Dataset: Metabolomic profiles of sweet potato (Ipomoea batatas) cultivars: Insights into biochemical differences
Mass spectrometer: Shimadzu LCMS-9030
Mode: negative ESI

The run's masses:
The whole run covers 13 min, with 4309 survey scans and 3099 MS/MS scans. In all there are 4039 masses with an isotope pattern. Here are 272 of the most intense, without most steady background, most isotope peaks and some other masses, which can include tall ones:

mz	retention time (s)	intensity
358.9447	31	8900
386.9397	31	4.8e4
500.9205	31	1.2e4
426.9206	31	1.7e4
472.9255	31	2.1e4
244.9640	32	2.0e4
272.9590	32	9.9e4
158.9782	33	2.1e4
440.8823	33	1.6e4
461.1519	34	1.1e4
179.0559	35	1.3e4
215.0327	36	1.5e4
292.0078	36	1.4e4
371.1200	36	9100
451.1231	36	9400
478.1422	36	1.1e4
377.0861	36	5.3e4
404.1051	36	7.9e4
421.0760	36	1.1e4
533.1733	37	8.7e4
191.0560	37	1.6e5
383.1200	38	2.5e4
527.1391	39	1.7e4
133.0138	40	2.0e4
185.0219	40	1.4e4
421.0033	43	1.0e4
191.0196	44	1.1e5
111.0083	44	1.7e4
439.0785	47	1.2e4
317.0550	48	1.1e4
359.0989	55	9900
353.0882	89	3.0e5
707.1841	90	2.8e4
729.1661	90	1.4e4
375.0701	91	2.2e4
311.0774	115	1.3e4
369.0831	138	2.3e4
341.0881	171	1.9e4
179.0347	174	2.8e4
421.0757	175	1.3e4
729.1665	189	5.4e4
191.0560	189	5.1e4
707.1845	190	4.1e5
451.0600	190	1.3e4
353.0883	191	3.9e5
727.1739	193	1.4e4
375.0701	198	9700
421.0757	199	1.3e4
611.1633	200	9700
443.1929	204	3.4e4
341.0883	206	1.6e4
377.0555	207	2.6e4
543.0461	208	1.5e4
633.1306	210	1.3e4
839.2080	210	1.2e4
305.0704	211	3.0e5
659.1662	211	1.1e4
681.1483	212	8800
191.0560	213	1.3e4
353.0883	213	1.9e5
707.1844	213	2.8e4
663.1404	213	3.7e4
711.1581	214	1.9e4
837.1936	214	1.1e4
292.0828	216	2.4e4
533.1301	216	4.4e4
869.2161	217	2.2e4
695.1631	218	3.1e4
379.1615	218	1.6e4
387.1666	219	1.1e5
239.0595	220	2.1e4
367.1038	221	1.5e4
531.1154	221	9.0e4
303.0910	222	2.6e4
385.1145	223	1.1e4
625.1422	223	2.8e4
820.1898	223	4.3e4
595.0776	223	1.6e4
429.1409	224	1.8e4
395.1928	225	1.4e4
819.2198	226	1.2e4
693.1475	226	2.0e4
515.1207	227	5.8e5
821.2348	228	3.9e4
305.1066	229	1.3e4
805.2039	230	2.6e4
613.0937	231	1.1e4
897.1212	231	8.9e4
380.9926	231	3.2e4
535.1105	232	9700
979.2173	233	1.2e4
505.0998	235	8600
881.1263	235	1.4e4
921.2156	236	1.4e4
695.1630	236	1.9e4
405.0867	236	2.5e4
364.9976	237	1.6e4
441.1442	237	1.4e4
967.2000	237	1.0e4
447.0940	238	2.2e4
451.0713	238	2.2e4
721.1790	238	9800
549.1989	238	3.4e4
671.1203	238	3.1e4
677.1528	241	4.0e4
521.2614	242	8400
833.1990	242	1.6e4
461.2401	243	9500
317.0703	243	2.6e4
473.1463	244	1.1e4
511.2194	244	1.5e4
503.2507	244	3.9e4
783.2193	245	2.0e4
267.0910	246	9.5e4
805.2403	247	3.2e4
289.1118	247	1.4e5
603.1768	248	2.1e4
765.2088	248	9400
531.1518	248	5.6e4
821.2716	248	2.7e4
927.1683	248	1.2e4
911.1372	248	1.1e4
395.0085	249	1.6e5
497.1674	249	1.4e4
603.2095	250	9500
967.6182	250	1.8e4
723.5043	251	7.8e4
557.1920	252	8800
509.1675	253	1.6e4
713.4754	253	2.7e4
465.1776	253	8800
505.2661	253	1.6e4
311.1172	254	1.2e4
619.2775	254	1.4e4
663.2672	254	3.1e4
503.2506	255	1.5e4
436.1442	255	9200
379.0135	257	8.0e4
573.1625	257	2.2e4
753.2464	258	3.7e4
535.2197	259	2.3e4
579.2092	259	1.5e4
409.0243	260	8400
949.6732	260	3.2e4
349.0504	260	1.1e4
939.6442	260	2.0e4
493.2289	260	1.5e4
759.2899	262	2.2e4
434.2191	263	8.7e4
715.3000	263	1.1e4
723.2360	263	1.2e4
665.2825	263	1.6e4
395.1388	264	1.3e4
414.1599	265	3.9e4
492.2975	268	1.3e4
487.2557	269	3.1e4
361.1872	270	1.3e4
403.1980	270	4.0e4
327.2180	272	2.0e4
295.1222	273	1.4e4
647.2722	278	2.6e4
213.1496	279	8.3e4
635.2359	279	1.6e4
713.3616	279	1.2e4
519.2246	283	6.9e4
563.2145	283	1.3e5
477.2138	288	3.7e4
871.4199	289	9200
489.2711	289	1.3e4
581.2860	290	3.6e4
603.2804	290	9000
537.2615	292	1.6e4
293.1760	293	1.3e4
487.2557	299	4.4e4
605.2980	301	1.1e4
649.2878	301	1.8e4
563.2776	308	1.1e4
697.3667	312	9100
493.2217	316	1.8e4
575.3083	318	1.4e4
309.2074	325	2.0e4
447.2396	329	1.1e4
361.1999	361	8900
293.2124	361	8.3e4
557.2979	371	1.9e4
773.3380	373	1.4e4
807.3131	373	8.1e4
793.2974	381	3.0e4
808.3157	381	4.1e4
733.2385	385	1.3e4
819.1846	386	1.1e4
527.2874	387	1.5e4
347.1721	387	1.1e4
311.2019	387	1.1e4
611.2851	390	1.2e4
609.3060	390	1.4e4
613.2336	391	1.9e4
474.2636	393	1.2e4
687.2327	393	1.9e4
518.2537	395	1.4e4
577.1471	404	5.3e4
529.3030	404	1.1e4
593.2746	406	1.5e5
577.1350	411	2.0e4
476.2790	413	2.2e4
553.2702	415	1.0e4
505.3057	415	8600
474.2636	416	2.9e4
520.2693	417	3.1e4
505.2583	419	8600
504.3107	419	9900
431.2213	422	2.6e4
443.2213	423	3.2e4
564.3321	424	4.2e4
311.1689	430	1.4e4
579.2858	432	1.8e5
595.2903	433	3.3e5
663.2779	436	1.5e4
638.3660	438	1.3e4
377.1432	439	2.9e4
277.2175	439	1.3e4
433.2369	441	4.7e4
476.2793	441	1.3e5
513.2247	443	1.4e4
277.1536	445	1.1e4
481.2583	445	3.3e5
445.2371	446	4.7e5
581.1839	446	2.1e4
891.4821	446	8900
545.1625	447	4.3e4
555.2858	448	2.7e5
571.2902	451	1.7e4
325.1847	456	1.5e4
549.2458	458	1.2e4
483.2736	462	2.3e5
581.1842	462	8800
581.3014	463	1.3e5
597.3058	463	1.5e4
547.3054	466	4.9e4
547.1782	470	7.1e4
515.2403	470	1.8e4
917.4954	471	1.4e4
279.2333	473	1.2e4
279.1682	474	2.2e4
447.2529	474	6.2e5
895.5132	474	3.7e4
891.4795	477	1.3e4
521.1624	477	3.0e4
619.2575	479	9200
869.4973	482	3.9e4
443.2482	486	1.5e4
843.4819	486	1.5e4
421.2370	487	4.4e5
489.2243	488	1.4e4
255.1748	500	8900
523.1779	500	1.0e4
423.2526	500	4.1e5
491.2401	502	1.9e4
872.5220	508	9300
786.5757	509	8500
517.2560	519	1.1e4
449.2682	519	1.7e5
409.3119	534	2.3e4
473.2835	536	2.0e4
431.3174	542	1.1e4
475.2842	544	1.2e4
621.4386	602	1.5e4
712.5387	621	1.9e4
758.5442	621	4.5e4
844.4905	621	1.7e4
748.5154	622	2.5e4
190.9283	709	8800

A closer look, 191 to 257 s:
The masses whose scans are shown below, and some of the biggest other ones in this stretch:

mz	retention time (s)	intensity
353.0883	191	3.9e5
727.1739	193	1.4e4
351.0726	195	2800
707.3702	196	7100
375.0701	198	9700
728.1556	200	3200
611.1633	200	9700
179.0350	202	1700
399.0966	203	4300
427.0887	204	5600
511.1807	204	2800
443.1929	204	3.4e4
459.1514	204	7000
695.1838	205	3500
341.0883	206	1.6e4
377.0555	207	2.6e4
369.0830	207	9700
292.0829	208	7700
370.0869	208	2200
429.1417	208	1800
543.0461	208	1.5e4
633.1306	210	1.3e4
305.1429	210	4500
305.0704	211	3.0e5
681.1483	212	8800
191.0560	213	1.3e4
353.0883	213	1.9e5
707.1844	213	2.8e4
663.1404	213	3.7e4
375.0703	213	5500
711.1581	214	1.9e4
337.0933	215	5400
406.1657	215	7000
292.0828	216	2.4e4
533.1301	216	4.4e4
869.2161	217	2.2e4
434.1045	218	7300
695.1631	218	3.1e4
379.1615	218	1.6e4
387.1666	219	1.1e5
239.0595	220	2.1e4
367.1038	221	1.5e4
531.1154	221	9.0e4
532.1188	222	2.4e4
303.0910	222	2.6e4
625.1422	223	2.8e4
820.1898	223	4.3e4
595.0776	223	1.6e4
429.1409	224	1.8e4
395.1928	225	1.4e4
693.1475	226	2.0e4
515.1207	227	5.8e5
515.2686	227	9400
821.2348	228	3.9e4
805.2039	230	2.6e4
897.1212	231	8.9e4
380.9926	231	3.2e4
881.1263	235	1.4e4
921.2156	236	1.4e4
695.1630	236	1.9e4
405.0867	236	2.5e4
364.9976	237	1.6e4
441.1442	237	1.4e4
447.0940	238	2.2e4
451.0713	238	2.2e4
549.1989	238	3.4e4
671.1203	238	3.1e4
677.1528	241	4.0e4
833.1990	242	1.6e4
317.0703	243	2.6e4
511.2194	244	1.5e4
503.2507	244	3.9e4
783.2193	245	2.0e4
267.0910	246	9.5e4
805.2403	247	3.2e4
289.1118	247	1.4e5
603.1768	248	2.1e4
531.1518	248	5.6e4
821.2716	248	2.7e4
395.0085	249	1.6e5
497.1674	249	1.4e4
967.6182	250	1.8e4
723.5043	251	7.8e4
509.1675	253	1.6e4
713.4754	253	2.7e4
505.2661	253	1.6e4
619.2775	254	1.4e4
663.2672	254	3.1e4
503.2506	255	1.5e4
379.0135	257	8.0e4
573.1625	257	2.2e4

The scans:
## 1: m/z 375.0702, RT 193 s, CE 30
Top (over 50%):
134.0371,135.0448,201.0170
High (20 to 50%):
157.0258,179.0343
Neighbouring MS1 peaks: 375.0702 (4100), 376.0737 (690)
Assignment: [M+Na-2H]- of C16H18O9, probably Chlorogenic Acid, O=C(C=Cc1ccc(O)c(O)c1)OC1CC(O)(C(=O)O)CC(O)C1O. Class: Cinnamic acids and derivatives. Another ion of the same compound would help confirm this.
Peaks: 201.0170 C9H6NaO4-; 179.0343 C9H7O4- caffeate; 135.0448 C8H7O2- from *C=Cc1ccc(O)c(O)c1; 134.0371 C8H6O2-•

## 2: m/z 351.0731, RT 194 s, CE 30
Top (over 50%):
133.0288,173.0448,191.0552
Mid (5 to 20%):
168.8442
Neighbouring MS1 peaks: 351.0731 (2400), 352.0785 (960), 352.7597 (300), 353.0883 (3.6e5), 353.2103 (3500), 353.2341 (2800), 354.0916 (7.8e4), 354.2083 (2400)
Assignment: Tentatively Chlorogenoquinone (Not validated), O=C(C=CC1=CC(=O)C(=O)C=C1)OC1CC(O)(C(=O)O)CC(O)C1O or a related isomer (C16H16O9, [M-H]-). Class: Organooxygen compounds.
Chance of each structure for C16H16O9 [M-H]-: Chlorogenoquinone (Not validated), O=C(C=CC1=CC(=O)C(=O)C=C1)OC1CC(O)(C(=O)O)CC(O)C1O 0.18; other 0.82
Peaks: 173.0448 C7H9O5-; 133.0288 C8H5O2-

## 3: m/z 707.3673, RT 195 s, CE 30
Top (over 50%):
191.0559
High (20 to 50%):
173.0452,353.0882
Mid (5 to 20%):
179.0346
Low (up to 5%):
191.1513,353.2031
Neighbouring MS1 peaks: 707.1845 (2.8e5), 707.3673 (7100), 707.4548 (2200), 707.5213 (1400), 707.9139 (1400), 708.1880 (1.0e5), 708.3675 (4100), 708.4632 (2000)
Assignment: Tentative formulas, best first: C38H51N4O9-, score 0.13. The spectrum may be mixed.

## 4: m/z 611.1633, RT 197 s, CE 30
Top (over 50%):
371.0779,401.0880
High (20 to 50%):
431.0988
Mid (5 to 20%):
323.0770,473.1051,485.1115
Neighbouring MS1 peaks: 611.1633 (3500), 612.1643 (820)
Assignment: Ion C27H31O16-, likely [M-H]- of C27H32O16; structure open.
Chance of each structure for C27H32O16 [M-H]-: Hydroxysafflor Yellow A, O=C1C(=C(O)C=Cc2ccc(O)cc2)C(O)=C(C2OC(CO)C(O)C(O)C2O)C(=O)C1(O)C1OC(CO)C(O)C(O)C1O 0.05; O=C(CC(=O)c1c(O)c(C2OC(CO)C(O)C(O)C2O)c(O)c(C2OC(CO)C(O)C(O)C2O)c1O)c1ccc(O)cc1 0.04; O=C1CC(O)(c2ccc(O)cc2)Oc2c1c(O)c(C1OC(CO)C(O)C(O)C1O)c(O)c2C1OC(CO)C(O)C(O)C1O 0.04; O=C1CC(c2ccc(O)c(O)c2)Oc2c1c(O)c(C1OC(CO)C(O)C(O)C1O)c(O)c2C1OC(CO)C(O)C(O)C1O (in silico) 0.03; other 0.84
Peaks: 431.0988 C21H19O10-; 401.0880 C20H17O9-; 371.0779 C19H15O8-; 323.0770 C15H15O8-

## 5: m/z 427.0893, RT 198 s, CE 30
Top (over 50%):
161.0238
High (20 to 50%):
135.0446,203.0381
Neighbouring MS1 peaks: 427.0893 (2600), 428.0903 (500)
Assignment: Ion C18H19O12-, likely [M-H]- of C18H20O12; structure open.
Chance of each structure for C18H20O12 [M-H]-: O=C(O)CC(=O)OCC1OC(OC(=O)C=Cc2ccc(O)c(O)c2)C(O)C(O)C1O (in silico) 0.15; other 0.85
Peaks: 161.0238 C9H5O3-; 135.0446 C8H7O2-

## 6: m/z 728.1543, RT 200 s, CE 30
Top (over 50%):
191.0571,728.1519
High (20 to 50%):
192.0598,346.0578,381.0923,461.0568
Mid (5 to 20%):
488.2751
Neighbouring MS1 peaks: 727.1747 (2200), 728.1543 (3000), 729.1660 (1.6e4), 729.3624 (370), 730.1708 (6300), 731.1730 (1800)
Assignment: Ion formula probably C23H36N7O14P2S-. This scan alone may not settle the call.
Peaks: 728.1519 precursor; 191.0571 C8H7N4O2-

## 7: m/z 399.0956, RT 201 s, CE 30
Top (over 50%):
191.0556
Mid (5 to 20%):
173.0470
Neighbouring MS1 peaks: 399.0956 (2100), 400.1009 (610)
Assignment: Ion formula probably C17H19O11-. Another ion of the same compound would help confirm this.
Peaks: 191.0556 C7H11O6-

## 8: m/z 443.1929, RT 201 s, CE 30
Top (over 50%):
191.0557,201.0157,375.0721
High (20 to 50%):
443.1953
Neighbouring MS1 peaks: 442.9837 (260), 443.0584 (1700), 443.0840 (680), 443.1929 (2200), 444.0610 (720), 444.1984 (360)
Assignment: Ion formula C21H31O10-; adduct and structure open. This scan alone may not settle the call. Much of the strong signal is not assigned to this ion. The spectrum may be mixed.

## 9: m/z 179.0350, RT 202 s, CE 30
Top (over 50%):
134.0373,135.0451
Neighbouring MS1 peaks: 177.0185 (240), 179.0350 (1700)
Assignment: Ion formula C9H7O4-; adduct and structure open. Possibly formed in the source.
Peaks: 135.0451 C8H7O2- loss of CO2; 134.0373 C8H6O2-•

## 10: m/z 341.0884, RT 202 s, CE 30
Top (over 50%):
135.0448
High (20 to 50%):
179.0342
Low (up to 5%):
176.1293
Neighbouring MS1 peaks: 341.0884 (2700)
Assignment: Tentatively Caffeic acid 3-glucoside, O=C(O)C=Cc1ccc(O)c(OC2OC(CO)C(O)C(O)C2O)c1 or a related isomer (C15H18O9, [M-H]-). This scan alone may not settle the call.
Chance of each structure for C15H18O9 [M-H]-: Caffeic acid 3-glucoside, O=C(O)C=Cc1ccc(O)c(OC2OC(CO)C(O)C(O)C2O)c1 0.20; O=C(O)C=Cc1cc(O)cc(OC2OC(CO)C(O)C(O)C2O)c1 0.07; Glucocaffeic acid, O=C(O)C=Cc1ccc(OC2OC(CO)C(O)C(O)C2O)c(O)c1 0.06; other 0.67
Peaks: 179.0342 C9H7O4-; 135.0448 C8H7O2-

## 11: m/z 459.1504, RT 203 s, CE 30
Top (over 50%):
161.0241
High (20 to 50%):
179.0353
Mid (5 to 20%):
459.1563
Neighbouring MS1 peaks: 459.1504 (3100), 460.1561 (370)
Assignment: Tentatively CC(O)(CO)C(O)COC1OC(COC(=O)C=Cc2ccc(O)c(O)c2)C(O)C(O)C1O or a related isomer (C20H28O12, [M-H]-). Class: Fatty Acyls. This scan alone may not settle the call.
Peaks: 179.0353 C9H7O4-; 161.0241 C9H5O3-

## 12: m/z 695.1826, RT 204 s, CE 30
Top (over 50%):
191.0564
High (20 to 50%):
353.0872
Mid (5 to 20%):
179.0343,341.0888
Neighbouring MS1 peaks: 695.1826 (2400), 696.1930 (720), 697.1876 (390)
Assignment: Ion C31H35O18-, likely [M-H]- of C31H36O18; structure open.
Peaks: 353.0872 C16H17O9-; 341.0888 C15H17O9-; 191.0564 C7H11O6-; 179.0343 C9H7O4-

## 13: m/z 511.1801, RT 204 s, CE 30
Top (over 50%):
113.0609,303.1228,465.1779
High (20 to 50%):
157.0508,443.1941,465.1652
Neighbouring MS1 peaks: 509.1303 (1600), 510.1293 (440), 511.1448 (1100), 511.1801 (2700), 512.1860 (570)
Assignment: Ion formula probably C22H32NaO12-. Another ion of the same compound would help confirm this.
Peaks: 303.1228 C17H19O5-; 157.0508 C7H9O4-; 113.0609 C6H9O2-

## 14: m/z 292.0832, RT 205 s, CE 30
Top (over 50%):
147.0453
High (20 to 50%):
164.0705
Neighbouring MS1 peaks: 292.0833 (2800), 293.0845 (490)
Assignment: Ion C14H14NO6-, likely [M-H]- of C14H15NO6; structure open.
Peaks: 164.0705 C9H10NO2-; 147.0453 C9H7O2-

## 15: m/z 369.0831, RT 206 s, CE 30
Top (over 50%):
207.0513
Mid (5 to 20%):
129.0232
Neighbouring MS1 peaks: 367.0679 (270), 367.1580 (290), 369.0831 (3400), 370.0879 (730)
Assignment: Ion C16H17O10-, likely [M-H]- of C16H18O10; structure open.
Chance of each structure for C16H18O10 [M-H]-: O=C(C=Cc1ccc(O)c(O)c1)OC1CC(O)(C(=O)O)C(O)C(O)C1O 0.12; O=C(C=Cc1ccc(O)c(O)c1)OC1C(O)C(O)CC(O)(C(=O)O)C1O (in silico) 0.06; other 0.82
Peaks: 207.0513 C7H11O7-

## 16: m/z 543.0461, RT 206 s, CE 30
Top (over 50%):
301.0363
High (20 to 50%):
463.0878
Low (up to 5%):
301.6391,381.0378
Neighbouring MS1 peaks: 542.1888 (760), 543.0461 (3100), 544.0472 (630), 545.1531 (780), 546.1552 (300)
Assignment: Ion C21H19O15S-, likely [M-H]- of C21H20O15S; structure open. Class: Flavonoids.
Peaks: 463.0878 C21H19O12- loss of SO3; 301.0363 C15H9O7-

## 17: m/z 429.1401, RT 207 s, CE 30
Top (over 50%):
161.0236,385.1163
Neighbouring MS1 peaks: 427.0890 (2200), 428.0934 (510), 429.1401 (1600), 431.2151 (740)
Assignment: Ion formula probably C19H25O11-.
Peaks: 161.0236 C9H5O3-

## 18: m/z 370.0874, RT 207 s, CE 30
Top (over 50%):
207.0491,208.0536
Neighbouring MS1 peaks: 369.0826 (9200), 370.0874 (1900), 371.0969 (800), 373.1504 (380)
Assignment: Ion formula C16H17O10-; adduct and structure open. The selected precursor is its M+1 isotope peak.

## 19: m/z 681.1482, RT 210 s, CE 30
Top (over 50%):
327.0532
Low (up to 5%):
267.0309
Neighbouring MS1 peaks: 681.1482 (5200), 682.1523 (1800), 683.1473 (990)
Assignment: Ion formula probably C33H29O16-. This scan alone may not settle the call.

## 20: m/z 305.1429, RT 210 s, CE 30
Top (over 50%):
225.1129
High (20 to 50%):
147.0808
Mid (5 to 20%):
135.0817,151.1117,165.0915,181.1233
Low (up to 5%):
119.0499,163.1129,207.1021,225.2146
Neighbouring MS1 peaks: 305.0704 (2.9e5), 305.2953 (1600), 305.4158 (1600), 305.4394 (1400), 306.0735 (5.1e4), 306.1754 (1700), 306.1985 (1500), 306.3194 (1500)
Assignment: Likely multiply charged ion. Another ion of the same compound would help confirm this. The spectrum may be mixed.

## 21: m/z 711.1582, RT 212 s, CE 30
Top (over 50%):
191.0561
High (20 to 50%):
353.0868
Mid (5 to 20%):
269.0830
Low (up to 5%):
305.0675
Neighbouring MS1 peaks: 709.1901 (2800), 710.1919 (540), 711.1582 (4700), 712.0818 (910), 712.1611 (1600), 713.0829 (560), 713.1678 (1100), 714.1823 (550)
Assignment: Ion C34H31O17-, likely [M-H]- of C34H32O17; structure open.
Peaks: 353.0868 C16H17O9-; 191.0561 C7H11O6-

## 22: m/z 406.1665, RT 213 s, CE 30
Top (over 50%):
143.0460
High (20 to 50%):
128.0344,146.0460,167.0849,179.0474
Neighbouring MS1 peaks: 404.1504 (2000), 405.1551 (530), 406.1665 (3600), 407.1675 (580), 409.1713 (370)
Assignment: Tentatively CCCCCC(O)SCC(NC(=O)CCC(N)C(=O)O)C(=O)NCC(=O)O or a related isomer (C16H29N3O7S, [M-H]-). Class: Carboxylic acids and derivatives.
Peaks: 167.0849 C5H15N2O2S-; 146.0460 C5H8NO4-; 143.0460 C5H7N2O3-; 128.0344 C5H6NO3-

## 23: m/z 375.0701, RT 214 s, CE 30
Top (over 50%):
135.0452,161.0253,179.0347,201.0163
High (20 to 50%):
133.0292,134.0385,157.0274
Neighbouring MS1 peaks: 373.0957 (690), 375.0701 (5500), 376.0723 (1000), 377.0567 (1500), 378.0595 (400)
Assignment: [M+Na-2H]- of C16H18O9, probably Chlorogenic Acid, O=C(C=Cc1ccc(O)c(O)c1)OC1CC(O)(C(=O)O)CC(O)C1O. Class: Cinnamic acids and derivatives. Another ion of the same compound would help confirm this.
Peaks: 201.0163 C9H6NaO4-; 179.0347 C9H7O4- caffeate; 157.0274 C8H6NaO2-; 135.0452 C8H7O2- from *C=Cc1ccc(O)c(O)c1; 133.0292 C8H5O2- from *C=Cc1ccc(O)c(O)c1

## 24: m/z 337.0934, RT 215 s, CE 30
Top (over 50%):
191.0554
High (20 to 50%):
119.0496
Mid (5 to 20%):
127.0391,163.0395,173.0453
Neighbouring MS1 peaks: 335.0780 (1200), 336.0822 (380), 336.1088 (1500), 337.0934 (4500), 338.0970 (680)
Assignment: Tentatively O=C(C=Cc1ccc(O)cc1)OC1CC(O)(C(=O)O)CC(O)C1O (C16H18O8, [M-H]-). Class: Organooxygen compounds.
Chance of each structure for C16H18O8 [M-H]-: O=C(C=Cc1ccc(O)cc1)OC1CC(O)(C(=O)O)CC(O)C1O 0.58; O=C(C=Cc1ccc(O)cc1)OC1(C(=O)O)CC(O)C(O)C(O)C1 0.08; 4-P-Coumaroylquinic acid, O=C(C=Cc1ccc(O)cc1)OC1C(O)CC(O)(C(=O)O)CC1O 0.03; other 0.31
Peaks: 191.0554 C7H11O6-; 173.0453 C7H9O5-; 163.0395 C9H7O3-; 127.0391 C6H7O3-; 119.0496 C8H7O-

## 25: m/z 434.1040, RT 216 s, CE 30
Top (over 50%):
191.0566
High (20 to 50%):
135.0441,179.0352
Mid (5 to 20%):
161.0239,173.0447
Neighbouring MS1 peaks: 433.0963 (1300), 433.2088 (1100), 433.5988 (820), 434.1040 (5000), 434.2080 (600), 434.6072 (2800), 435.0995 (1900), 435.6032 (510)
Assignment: Tentative formulas, best first: C19H20N3O7S-, score 0.73. If right, neutral C19H21N3O7S, [M-H]-. Assuming C19H20N3O7S-: fragments: 191.0566 C7H11O6-, 179.0352 C9H7O4-, 173.0447 C7H9O5-, 161.0239 C9H5O3-, 135.0441 C8H7O2-.

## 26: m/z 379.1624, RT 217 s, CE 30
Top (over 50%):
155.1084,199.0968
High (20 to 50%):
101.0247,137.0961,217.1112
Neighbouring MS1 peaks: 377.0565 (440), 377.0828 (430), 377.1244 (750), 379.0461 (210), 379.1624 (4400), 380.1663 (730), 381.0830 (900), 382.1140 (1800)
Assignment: Ion C16H27O10-, likely [M-H]- of C16H28O10; structure open. Class: Fatty Acyls. This scan alone may not settle the call.
Peaks: 199.0968 C10H15O4-; 155.1084 C9H15O2-; 137.0961 C9H13O-; 101.0247 C4H5O3-

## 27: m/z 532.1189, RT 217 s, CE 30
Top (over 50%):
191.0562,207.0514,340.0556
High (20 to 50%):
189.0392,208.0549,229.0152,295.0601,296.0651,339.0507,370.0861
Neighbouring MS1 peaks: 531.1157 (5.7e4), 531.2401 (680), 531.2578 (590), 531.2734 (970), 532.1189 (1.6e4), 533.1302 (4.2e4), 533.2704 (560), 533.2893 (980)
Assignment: Ion formula probably C25H23O13-. The selected precursor is its M+1 isotope peak.

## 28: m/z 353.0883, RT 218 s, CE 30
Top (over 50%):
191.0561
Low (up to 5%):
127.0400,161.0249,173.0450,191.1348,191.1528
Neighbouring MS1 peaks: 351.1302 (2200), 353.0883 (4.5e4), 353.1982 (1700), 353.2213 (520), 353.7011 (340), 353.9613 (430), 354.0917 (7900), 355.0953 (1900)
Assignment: Appears at about the same time as scan 23, and the two masses fit one molecule, C16H18O9, as [M+Na-2H]- there and [M-H]- here. Chlorogenic Acid, C16H18O9, [M-H]-, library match (level 2). SMILES OC1CC(O)(C(=O)O)CC(OC(=O)C=Cc2ccc(O)c(O)c2)C1O. Compound class: Organic oxygen compounds > Organooxygen compounds.
Peaks: 191.0561 C7H11O6- quinate; 173.0450 C7H9O5- from *C1CC(O)(C(=O)O)CC(O)C1O; 161.0249 C9H5O3- from *C(=O)C=Cc1ccc(O)c(O)c1; 127.0400 C6H7O3-

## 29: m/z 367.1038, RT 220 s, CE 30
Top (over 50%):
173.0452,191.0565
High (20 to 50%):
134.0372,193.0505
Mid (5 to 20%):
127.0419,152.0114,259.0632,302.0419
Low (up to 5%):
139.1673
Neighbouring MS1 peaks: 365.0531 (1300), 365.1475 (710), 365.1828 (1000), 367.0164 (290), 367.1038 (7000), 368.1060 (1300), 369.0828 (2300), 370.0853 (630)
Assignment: Ion formula C17H19O9-; adduct and structure open. Class: Organooxygen compounds.
Peaks: 193.0505 C10H9O4-; 191.0565 C7H11O6-; 173.0452 C7H9O5-; 134.0372 C8H6O2-•

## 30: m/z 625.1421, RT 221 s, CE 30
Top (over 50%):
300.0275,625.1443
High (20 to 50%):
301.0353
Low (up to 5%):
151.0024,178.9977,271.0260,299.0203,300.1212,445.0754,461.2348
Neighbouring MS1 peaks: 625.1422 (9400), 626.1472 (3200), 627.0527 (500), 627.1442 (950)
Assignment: C27H30O17, [M-H]-, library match (level 2). SMILES c1(O)cc(-c2oc3cc(O)cc(O)c3c(=O)c2OC2OC(CO)C(OC3OC(CO)C(O)C(O)C3O)C(O)C2O)ccc1O The spectrum does not separate it from Quercetin 3-gentiobioside (O=c1c(OC2OC(COC3OC(CO)C(O)C(O)C3O)C(O)C(O)C2O)c(-c2ccc(O)c(O)c2)oc2cc(O)cc(O)c12). Compound class: Phenylpropanoids and polyketides / Flavonoids.
Peaks: 625.1443 precursor; 301.0353 C15H9O7-; 300.0275 C15H8O7-•

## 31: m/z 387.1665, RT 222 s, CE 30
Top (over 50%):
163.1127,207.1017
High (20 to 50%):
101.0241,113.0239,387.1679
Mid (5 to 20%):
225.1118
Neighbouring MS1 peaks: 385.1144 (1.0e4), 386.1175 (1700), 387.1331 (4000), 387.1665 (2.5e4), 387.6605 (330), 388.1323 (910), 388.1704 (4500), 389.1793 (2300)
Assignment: Ion C18H27O9-, likely [M-H]- of C18H28O9; structure open. Class: Fatty Acyls.
Chance of each structure for C18H28O9 [M-H]-: 12:4+3O fatty acyl hexoside, O=C(O)CC1CCC(=O)C1CC=CCCOC1OC(CO)C(O)C(O)C1O 0.07; beta-Glucopyranosyl-11-hydroxyjasmonic acid, CC(C=CCC1C(=O)CCC1CC(=O)O)OC1OC(CO)C(O)C(O)C1O 0.05; CC=CC(CC1C(=O)CCC1CC(=O)O)OC1OC(CO)C(O)C(O)C1O 0.04; other 0.84
Peaks: 387.1679 precursor; 207.1017 C12H15O3-; 163.1127 C11H15O-; 113.0239 C5H5O3-; 101.0241 C4H5O3-

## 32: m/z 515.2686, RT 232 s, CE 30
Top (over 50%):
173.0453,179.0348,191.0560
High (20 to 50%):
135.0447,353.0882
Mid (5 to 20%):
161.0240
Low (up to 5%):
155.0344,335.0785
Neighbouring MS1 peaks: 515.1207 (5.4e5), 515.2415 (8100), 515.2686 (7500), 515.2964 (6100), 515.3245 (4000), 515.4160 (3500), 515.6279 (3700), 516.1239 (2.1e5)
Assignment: Likely multiply charged ion. Another ion of the same compound would help confirm this. The spectrum may be mixed.

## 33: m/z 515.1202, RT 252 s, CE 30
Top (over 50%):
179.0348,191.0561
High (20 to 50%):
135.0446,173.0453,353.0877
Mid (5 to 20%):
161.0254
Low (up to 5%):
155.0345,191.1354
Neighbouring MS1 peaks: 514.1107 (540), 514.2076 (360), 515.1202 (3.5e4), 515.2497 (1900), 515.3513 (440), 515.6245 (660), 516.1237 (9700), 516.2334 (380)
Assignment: [M-H]- of C25H24O12, probably 3,4-di-O-caffeoylquinic acid, O=C(C=Cc1ccc(O)c(O)c1)OC1CC(O)(C(=O)O)CC(O)C1OC(=O)C=Cc1ccc(O)c(O)c1. Class: Organooxygen compounds.
Chance of each structure for C25H24O12 [M-H]-: 3,4-di-O-caffeoylquinic acid, O=C(C=Cc1ccc(O)c(O)c1)OC1CC(O)(C(=O)O)CC(O)C1OC(=O)C=Cc1ccc(O)c(O)c1 0.70; Isochlorogenic acid A, O=C(C=Cc1ccc(O)c(O)c1)OC1CC(O)(C(=O)O)CC(OC(=O)C=Cc2ccc(O)c(O)c2)C1O 0.05; other 0.25
Peaks: 353.0877 C16H17O9-; 191.0561 C7H11O6- quinate; 179.0348 C9H7O4- caffeate; 173.0453 C7H9O5-; 135.0446 C8H7O2- from *C=Cc1ccc(O)c(O)c1

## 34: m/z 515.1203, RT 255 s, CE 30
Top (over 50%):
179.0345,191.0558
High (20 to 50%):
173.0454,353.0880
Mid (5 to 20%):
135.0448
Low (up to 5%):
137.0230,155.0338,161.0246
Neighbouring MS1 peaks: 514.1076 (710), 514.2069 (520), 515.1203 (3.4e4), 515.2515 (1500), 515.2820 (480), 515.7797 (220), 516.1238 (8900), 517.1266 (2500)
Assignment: [M-H]- of C25H24O12, probably 3,4-di-O-caffeoylquinic acid, O=C(C=Cc1ccc(O)c(O)c1)OC1CC(O)(C(=O)O)CC(O)C1OC(=O)C=Cc1ccc(O)c(O)c1. Class: Organooxygen compounds.
Chance of each structure for C25H24O12 [M-H]-: 3,4-di-O-caffeoylquinic acid, O=C(C=Cc1ccc(O)c(O)c1)OC1CC(O)(C(=O)O)CC(O)C1OC(=O)C=Cc1ccc(O)c(O)c1 0.70; Isochlorogenic acid A, O=C(C=Cc1ccc(O)c(O)c1)OC1CC(O)(C(=O)O)CC(OC(=O)C=Cc2ccc(O)c(O)c2)C1O 0.05; other 0.25
Peaks: 353.0880 C16H17O9-; 191.0558 C7H11O6- quinate; 179.0345 C9H7O4- caffeate; 173.0454 C7H9O5-; 161.0246 C9H5O3- from *C(=O)C=Cc1ccc(O)c(O)c1; 135.0448 C8H7O2- from *C=Cc1ccc(O)c(O)c1

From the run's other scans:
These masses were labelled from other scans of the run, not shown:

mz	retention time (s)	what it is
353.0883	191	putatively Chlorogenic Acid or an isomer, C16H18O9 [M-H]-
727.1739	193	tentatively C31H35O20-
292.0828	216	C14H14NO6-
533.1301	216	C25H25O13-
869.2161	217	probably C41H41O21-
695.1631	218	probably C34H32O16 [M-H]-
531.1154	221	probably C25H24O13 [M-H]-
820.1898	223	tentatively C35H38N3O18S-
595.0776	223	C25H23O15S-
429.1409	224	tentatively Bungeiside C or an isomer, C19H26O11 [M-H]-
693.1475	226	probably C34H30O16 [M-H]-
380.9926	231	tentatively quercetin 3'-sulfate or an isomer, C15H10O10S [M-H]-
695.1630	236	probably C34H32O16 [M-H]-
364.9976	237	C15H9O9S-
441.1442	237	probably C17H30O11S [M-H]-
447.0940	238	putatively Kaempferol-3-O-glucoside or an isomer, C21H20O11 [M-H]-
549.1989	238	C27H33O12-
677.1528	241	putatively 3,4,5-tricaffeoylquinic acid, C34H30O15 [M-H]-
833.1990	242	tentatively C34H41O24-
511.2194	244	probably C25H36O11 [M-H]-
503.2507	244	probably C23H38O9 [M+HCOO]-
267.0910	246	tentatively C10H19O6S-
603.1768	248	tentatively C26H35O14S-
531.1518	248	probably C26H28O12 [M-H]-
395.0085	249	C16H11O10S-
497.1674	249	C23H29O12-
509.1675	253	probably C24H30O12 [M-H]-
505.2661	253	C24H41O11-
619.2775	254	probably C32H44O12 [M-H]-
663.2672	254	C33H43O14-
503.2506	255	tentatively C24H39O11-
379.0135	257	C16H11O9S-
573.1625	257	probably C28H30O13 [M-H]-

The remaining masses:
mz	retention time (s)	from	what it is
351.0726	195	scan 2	tentatively Chlorogenoquinone (Not validated) or an isomer, C16H16O9 [M-H]-
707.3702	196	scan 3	unassigned
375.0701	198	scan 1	likely Chlorogenic Acid, C16H18O9 [M+Na-2H]-
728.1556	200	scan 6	tentatively C23H36N7O14P2S-
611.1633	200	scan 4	probably C27H32O16 [M-H]-
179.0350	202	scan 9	C9H7O4-
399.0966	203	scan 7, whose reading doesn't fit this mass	unassigned
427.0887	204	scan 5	probably C18H20O12 [M-H]-
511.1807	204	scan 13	tentatively C22H32NaO12-
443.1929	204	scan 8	probably C21H31O10- (the spectrum may be mixed)
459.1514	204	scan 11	tentatively CC(O)(CO)C(O)COC1OC(COC(=O)C=Cc2ccc(O)c(O)c2)C(O)C(O)C1O or an isomer, C20H28O12 [M-H]-
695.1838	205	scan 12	probably C31H36O18 [M-H]-
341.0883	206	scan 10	tentatively Caffeic acid 3-glucoside or an isomer, C15H18O9 [M-H]-
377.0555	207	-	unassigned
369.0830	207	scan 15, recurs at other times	probably C16H18O10 [M-H]- (perhaps background, or a peak's tail)
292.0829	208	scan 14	probably C14H15NO6 [M-H]-
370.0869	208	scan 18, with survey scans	probably an isotope peak of 369.0830
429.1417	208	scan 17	tentatively C19H25O11-
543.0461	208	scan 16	probably C21H20O15S [M-H]-
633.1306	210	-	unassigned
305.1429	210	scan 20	probably a multiply charged ion
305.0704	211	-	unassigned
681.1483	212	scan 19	tentatively C33H29O16-
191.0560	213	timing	probably an in-source fragment of the molecule that gives 353.0883 (putatively Chlorogenic Acid)
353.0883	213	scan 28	putatively Chlorogenic Acid, C16H18O9 [M-H]-
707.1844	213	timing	probably [2M-H]- of the molecule that gives 353.0883 (putatively Chlorogenic Acid)
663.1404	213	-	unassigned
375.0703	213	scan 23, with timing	probably [M+Na-2H]- of the molecule that gives 353.0883 (putatively Chlorogenic Acid)
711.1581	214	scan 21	probably C34H32O17 [M-H]-
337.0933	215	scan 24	tentatively O=C(C=Cc1ccc(O)cc1)OC1CC(O)(C(=O)O)CC(O)C1O, C16H18O8 [M-H]-
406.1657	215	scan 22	tentatively CCCCCC(O)SCC(NC(=O)CCC(N)C(=O)O)C(=O)NCC(=O)O or an isomer, C16H29N3O7S [M-H]-
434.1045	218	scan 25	unassigned
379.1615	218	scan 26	probably C16H28O10 [M-H]-
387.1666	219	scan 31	probably C18H28O9 [M-H]-
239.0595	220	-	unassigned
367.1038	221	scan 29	C17H19O9-
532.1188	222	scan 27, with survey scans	probably an isotope peak of 531.1154
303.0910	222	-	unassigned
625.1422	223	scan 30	putatively O=c1c(OC2OC(CO)C(OC3OC(CO)C(O)C(O)C3O)C(O)C2O)c(-c2ccc(O)c(O)c2)oc2cc(O)cc(O)c12 or an isomer, C27H30O17 [M-H]-
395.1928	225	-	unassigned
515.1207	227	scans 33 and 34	likely 3,4-di-O-caffeoylquinic acid, C25H24O12 [M-H]-
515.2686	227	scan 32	probably a multiply charged ion
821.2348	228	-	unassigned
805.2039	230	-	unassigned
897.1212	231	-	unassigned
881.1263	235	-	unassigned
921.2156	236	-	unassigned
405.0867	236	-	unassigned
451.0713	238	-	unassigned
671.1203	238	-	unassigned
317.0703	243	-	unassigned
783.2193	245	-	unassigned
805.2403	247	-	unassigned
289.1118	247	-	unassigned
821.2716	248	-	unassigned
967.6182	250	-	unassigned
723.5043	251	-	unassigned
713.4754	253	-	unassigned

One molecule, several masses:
- At 213 s, 4 masses probably come from one molecule, putatively Chlorogenic Acid (C16H18O9): 353.0883 [M-H]-, 375.0703 [M+Na-2H]-, 707.1844 [2M-H]- and 191.0560 fragment.